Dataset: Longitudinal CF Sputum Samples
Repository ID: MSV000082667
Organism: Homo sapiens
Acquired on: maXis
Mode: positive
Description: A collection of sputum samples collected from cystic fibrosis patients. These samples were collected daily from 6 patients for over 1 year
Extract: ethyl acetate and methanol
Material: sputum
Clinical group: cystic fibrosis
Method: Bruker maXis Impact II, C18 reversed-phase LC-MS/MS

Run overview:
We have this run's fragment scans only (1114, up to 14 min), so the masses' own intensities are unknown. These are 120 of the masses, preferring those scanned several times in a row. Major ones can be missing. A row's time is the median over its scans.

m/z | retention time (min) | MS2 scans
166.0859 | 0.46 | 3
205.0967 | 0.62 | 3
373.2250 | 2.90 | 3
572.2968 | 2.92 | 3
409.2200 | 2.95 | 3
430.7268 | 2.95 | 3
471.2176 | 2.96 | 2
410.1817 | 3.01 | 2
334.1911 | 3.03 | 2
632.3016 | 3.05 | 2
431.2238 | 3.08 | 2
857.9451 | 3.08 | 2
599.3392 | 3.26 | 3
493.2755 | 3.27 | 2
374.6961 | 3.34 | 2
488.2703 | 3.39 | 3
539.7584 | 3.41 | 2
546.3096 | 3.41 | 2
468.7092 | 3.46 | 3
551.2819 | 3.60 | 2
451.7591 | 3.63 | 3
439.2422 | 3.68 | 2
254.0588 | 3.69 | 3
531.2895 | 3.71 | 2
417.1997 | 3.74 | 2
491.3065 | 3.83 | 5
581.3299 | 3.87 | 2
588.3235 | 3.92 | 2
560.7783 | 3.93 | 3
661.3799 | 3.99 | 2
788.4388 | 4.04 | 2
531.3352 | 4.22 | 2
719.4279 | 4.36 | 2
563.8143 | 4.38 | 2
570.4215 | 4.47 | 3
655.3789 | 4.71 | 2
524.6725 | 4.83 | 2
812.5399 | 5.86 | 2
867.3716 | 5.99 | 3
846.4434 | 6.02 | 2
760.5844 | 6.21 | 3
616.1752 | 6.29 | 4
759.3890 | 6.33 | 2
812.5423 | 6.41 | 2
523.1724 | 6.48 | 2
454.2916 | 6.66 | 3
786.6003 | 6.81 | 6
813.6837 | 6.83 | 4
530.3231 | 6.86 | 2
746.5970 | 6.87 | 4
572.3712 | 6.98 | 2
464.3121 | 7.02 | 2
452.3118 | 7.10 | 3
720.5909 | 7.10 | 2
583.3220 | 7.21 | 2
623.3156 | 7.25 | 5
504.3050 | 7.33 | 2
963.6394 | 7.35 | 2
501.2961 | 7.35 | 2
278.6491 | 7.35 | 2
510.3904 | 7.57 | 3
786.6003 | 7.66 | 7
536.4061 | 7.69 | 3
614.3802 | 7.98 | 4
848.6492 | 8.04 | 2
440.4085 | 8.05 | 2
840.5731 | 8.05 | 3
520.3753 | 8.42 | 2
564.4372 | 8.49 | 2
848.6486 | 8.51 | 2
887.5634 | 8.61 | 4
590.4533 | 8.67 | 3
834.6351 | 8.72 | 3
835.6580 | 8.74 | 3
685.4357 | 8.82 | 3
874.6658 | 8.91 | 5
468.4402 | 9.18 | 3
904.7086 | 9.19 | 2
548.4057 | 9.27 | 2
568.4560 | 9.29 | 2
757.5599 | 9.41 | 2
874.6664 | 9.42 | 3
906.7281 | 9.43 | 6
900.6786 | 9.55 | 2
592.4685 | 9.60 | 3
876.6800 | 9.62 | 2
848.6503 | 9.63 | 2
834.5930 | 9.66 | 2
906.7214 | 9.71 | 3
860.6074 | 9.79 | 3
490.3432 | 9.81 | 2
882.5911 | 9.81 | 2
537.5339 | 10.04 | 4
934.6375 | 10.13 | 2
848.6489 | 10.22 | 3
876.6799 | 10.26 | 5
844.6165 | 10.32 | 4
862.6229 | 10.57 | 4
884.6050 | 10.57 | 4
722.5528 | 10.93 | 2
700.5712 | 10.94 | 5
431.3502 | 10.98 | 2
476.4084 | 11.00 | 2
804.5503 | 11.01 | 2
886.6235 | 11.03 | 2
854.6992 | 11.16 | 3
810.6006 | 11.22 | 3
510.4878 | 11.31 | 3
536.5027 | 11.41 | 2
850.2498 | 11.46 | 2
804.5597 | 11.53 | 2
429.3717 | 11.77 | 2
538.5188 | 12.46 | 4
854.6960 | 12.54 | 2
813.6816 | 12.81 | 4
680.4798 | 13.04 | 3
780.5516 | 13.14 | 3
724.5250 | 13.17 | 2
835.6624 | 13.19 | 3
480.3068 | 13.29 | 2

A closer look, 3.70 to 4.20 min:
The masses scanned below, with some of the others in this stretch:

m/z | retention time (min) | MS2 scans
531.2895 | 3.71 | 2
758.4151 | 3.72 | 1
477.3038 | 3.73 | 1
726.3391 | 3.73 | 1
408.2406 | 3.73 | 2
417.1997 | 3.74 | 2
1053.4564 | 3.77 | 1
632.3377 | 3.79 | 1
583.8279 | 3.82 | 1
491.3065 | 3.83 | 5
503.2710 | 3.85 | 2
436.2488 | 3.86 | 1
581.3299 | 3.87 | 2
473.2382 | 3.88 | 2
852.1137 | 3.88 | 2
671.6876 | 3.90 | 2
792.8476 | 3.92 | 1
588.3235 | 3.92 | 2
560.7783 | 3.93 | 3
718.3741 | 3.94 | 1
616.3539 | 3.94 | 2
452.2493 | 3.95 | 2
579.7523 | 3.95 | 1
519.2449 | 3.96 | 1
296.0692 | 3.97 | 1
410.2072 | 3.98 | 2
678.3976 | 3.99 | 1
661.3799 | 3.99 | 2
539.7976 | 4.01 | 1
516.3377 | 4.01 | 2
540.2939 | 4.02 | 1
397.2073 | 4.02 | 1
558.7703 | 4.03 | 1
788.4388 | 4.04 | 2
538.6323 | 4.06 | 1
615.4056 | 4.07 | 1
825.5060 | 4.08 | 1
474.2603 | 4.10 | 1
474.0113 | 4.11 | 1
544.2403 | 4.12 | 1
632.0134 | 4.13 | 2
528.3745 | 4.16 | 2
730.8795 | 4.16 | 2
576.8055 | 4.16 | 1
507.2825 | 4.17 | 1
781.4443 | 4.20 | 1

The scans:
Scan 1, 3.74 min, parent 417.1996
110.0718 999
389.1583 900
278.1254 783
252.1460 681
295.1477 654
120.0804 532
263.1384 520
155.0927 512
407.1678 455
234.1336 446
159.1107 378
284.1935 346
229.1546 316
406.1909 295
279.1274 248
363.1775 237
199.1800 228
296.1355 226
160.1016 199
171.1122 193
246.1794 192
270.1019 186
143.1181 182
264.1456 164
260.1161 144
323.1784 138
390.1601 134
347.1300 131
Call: Fragments with one fitting formula: 155.0927 C6H11N4O+, 143.1181 C7H15N2O+, 120.0804 C8H10N+.

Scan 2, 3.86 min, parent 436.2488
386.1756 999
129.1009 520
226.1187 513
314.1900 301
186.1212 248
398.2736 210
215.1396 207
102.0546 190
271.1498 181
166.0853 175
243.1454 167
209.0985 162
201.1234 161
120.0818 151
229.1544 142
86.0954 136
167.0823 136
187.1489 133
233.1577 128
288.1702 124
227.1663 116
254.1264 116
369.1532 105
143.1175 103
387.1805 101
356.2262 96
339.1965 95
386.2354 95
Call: Fragments with one fitting formula: 143.1175 C7H15N2O+, 102.0546 C4H8NO2+.

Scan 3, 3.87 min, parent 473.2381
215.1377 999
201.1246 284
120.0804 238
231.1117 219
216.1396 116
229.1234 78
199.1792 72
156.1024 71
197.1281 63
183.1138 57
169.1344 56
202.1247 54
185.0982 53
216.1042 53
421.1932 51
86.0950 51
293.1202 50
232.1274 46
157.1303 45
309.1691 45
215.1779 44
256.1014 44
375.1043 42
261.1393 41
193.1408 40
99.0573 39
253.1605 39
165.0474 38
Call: Best ion formula, uncertain: C24H33N4O6+.
Peaks:
  120.0804: C8H10N+
  156.1024: C8H14NO2+
  197.1281: C10H17N2O2+
  199.1792: C11H23N2O+
  215.1377: C10H19N2O3+
  231.1117: C13H15N2O2+
Ranked candidates for C24H32N4O6 [M+H]+:
  CC(C)C(NC(=O)C1CCCN1C(=O)C(Cc1ccccc1)NC(=O)C1CCC(=O)N1)C(=O)O (in silico): 11%
  CC1OC(=O)C(C(C)C)NC(=O)C2CCCN2C(=O)C(Cc2ccccc2)NC(=O)CNC1=O (in silico): 3%
  none of these: 86%

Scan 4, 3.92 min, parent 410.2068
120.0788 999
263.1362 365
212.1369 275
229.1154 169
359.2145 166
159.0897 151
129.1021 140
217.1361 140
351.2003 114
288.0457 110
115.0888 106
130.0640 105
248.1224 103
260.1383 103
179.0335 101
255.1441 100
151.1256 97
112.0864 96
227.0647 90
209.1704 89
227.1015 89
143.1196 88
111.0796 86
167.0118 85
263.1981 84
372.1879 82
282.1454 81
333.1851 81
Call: Fragments with one fitting formula: 129.1021 C6H13N2O+, 112.0864 C5H10N3+.

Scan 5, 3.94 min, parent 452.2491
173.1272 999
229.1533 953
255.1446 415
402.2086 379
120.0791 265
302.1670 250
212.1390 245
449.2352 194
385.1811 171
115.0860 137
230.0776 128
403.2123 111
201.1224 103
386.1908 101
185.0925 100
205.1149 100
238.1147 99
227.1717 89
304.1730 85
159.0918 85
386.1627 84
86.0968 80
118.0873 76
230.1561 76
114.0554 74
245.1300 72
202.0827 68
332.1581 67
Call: Fragments with one fitting formula: 159.0918 C10H11N2+, 115.0860 C5H11N2O+, 114.0554 C5H8NO2+, 86.0968 C5H12N+.

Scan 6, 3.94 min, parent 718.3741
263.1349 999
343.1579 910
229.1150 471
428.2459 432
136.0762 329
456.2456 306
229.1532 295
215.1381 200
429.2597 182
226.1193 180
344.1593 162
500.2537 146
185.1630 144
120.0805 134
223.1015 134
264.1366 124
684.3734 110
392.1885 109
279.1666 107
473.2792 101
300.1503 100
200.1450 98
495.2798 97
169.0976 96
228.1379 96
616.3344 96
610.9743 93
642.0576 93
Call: C34H52N7O10+; most likely C34H51N7O10 as [M+H]+. No structure assigned. A better scan would help confirm this.
Peaks:
  120.0805: C8H10N+
  136.0762: C8H10NO+
  169.0976: C8H13N2O2+
  215.1381: C10H19N2O3+
  226.1193: C12H18O4+•
  228.1379: C15H18NO+
  263.1349: C9H19N4O5+
  279.1666: C10H23N4O5+
  300.1503: C8H22N5O7+
  392.1885: C13H26N7O7+
  428.2459: C14H34N7O8+
  495.2798: C24H39N4O7+

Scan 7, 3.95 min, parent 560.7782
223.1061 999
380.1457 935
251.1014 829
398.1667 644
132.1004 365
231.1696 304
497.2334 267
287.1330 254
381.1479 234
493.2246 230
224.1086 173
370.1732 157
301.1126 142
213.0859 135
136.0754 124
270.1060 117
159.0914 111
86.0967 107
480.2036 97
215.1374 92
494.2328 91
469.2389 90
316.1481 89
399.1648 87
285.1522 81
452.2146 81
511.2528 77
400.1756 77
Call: Fragments with one fitting formula: 159.0914 C10H11N2+, 136.0754 C8H10NO+, 86.0967 C5H12N+.

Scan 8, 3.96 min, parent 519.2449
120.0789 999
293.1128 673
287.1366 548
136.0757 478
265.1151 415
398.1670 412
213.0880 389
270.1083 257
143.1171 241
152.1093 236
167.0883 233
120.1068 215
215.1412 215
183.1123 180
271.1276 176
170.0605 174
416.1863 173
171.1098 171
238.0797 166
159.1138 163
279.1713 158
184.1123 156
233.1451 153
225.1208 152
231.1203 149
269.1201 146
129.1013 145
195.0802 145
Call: Best ion formula, uncertain: C25H35N4O8+. A better scan would help confirm this.
Peaks:
  129.1013: C6H13N2O+
  136.0757: C8H10NO+
  143.1171: C7H15N2O+
  170.0605: C11H8NO+
  183.1123: C9H15N2O2+
  184.1123: C13H14N+
  195.0802: C14H11O+
  215.1412: C13H17N3+•
  270.1083: C11H16N3O5+
  271.1276: C12H19N2O5+
  279.1713: C18H21N3+•
  287.1366: C13H21NO6+•
  293.1128: C14H17N2O5+
  398.1670: C18H26N2O8+•
Ranked candidates for C25H36N4O9 [M+H-H2O]+:
  CCC(C)C(NC(=O)C(CCC(=O)O)NC(=O)C(CCC(=O)O)NC(=O)C(N)Cc1ccccc1)C(=O)O: 11%
  none of these: 89%

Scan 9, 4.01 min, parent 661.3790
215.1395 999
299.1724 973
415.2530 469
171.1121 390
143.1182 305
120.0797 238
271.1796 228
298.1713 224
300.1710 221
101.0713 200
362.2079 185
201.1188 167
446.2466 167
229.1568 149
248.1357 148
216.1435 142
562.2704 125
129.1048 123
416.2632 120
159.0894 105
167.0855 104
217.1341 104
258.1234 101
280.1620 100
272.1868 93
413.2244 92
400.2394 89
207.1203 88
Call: Fragments with one fitting formula: 143.1182 C7H15N2O+, 101.0713 C4H9N2O+.

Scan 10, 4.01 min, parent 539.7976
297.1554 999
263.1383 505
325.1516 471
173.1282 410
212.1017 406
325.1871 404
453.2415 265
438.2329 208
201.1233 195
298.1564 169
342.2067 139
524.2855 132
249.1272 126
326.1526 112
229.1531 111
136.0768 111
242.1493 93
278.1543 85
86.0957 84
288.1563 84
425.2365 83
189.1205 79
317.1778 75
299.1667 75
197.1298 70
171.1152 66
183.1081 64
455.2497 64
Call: Fragments with one fitting formula: 173.1282 C8H17N2O2+, 86.0957 C5H12N+.

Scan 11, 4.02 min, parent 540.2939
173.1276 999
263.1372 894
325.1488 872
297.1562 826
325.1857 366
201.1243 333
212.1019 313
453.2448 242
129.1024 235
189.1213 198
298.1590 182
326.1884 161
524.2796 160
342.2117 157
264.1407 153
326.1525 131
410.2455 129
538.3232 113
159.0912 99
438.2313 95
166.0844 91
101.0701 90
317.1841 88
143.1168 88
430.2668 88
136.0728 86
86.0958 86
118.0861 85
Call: Fragments with one fitting formula: 159.0912 C10H11N2+, 129.1024 C6H13N2O+, 118.0861 C5H12NO2+, 101.0701 C4H9N2O+, 86.0958 C5H12N+.

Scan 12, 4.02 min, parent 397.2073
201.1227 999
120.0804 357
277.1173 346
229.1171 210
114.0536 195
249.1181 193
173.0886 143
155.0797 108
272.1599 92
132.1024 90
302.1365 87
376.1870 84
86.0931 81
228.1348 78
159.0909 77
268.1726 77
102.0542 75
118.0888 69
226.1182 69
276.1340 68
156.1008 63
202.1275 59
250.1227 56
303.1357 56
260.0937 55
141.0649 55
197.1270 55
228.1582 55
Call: Best ion formula, uncertain: C18H29N4O6+.
Peaks:
  102.0542: C4H8NO2+
  120.0804: C8H10N+
  132.1024: C6H14NO2+
  141.0649: C6H9N2O2+
  156.1008: C8H14NO2+
  159.0909: C10H11N2+
  201.1227: C9H17N2O3+ loss of C9H12N2O3
  226.1182: C10H16N3O3+ loss of C8H13NO3
  228.1582: C12H22NO3+ loss of C6H7N3O3
  229.1171: C10H17N2O4+ loss of C8H12N2O2
  249.1181: C8H17N4O5+ loss of C10H12O
  272.1599: C12H22N3O4+ loss of C6H7NO2
  276.1340: C14H18N3O3+ loss of C4H11NO3
  277.1173: C14H17N2O4+ loss of C4H12N2O2

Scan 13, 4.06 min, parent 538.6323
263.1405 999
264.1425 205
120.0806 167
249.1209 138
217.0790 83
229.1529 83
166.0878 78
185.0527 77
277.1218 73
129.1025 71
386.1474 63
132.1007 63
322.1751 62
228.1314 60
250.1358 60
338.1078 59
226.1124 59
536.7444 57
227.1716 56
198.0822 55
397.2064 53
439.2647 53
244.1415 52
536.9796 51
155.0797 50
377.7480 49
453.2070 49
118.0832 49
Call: Fragments with one fitting formula: 129.1025 C6H13N2O+, 120.0806 C8H10N+.

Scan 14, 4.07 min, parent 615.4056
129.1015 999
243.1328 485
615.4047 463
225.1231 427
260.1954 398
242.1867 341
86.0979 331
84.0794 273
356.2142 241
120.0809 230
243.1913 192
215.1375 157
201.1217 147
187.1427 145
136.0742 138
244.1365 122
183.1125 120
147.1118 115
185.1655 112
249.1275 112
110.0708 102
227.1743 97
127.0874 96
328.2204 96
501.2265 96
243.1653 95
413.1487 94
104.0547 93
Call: C29H55N6O8+; most likely C29H54N6O8 as [M+H]+. No structure assigned. A better scan would help confirm this.
Peaks:
  110.0708: C5H8N3+
  120.0809: C8H10N+
  129.1015: C6H13N2O+
  136.0742: C6H8N4+•
  147.1118: C6H15N2O2+
  183.1125: C9H15N2O2+
  225.1231: C11H17N2O3+
  227.1743: C12H23N2O2+
  242.1867: C12H24N3O2+
  243.1328: C11H19N2O4+
  249.1275: C18H17O+
  260.1954: C12H26N3O3+
  356.2142: C12H30N5O7+
  615.4047: precursor

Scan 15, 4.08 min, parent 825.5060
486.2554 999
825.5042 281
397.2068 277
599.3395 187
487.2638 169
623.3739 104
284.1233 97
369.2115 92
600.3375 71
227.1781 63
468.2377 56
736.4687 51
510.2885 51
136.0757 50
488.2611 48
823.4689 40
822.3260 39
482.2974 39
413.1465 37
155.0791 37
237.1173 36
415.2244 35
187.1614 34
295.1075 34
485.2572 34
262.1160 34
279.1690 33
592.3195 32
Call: Best ion formula, uncertain: C39H69N8O11+.
Peaks:
  136.0757: C8H10NO+
  227.1781: C17H23+
  284.1233: C12H18N3O5+
  486.2554: C21H36N5O8+
  600.3375: C30H50NO11+
  623.3739: C30H51N6O8+
  825.5042: precursor

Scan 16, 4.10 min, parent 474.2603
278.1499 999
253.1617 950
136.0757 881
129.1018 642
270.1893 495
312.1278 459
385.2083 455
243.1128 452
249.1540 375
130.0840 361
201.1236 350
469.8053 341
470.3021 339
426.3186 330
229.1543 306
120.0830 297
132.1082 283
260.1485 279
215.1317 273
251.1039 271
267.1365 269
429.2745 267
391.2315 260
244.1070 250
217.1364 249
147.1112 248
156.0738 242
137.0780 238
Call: Fragments with one fitting formula: 136.0757 C8H10NO+, 129.1018 C6H13N2O+.

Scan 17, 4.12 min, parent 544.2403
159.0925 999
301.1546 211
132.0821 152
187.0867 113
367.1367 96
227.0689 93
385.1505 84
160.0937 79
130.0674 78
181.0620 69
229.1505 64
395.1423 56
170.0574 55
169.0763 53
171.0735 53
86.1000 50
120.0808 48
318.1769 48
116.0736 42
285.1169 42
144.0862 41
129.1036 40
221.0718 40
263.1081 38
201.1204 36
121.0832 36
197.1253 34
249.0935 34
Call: Best ion formula, uncertain: C26H34N5O8+. A better scan would help confirm this.

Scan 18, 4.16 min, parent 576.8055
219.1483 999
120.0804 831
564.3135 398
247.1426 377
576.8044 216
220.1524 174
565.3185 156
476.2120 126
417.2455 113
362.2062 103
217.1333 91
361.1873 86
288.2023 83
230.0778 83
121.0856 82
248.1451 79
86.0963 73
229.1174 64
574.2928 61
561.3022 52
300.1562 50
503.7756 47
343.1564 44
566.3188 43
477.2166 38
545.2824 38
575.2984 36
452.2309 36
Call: Fragments with one fitting formula: 120.0804 C8H10N+, 86.0963 C5H12N+.

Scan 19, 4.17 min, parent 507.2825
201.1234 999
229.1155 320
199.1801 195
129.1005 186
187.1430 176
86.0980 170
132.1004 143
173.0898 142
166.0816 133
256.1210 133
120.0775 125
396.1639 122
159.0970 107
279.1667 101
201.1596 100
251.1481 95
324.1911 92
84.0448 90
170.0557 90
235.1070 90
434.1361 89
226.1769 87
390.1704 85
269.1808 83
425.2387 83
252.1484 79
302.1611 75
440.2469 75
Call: C25H39N4O7+; most likely C25H38N4O7 as [M+H]+. No structure assigned. A better scan would help confirm this.
Peaks:
  84.0448: C4H6NO+
  166.0816: C4H12N3O4+
  170.0557: C6H8N3O3+
  187.1430: C9H19N2O2+
  199.1801: C11H23N2O+
  201.1234: C9H17N2O3+
  201.1596: C10H21N2O2+
  235.1070: C12H15N2O3+
  251.1481: C11H23O6+
  252.1484: C16H18N3+
  256.1210: C15H16N2O2+•
  269.1808: C9H25N4O5+
  279.1667: C10H23N4O5+
  324.1911: C16H26N3O4+ loss of C9H13NO3
  396.1639: C17H24N4O7+•
  425.2387: C20H33N4O6+ loss of C5H6O
Ranked candidates for C25H38N4O7 [M+H]+:
  CC(C)CC(NC(=O)C(NC(=O)C(N)CCC(=O)O)C(C)C)C(=O)NC(Cc1ccccc1)C(=O)O: 15%
  none of these: 85%

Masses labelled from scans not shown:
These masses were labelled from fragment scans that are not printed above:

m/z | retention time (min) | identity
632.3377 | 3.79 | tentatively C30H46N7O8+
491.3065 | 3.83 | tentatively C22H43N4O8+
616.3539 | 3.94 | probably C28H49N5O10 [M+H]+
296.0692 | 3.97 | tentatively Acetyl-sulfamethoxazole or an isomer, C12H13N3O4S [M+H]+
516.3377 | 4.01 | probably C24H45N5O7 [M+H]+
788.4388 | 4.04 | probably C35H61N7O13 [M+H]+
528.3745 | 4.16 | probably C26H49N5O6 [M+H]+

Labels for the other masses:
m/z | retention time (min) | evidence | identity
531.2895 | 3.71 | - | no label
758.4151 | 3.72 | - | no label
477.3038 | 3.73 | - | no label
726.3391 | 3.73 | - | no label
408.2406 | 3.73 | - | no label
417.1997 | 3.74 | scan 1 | no label
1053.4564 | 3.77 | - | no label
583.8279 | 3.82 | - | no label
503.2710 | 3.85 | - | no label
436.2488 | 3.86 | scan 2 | no label
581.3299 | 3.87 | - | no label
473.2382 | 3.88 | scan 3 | tentatively C24H33N4O6+
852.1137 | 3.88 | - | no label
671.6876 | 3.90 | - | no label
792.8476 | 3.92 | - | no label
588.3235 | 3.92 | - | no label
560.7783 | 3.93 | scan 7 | no label
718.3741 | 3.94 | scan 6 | probably C34H51N7O10 [M+H]+
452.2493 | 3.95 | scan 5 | no label
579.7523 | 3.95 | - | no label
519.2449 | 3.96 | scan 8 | tentatively C25H35N4O8+
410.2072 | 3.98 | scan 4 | no label
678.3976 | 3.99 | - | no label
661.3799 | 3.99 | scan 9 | no label
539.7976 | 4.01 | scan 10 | no label
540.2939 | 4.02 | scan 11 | no label
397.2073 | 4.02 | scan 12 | tentatively C18H29N4O6+
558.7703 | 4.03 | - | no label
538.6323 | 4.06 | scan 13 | no label
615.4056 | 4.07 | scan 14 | probably C29H54N6O8 [M+H]+
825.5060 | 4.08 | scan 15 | tentatively C39H69N8O11+
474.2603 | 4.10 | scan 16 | no label
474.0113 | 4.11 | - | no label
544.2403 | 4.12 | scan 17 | tentatively C26H34N5O8+
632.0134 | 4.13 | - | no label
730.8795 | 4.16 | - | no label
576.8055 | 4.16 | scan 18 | no label
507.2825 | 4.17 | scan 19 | probably C25H38N4O7 [M+H]+
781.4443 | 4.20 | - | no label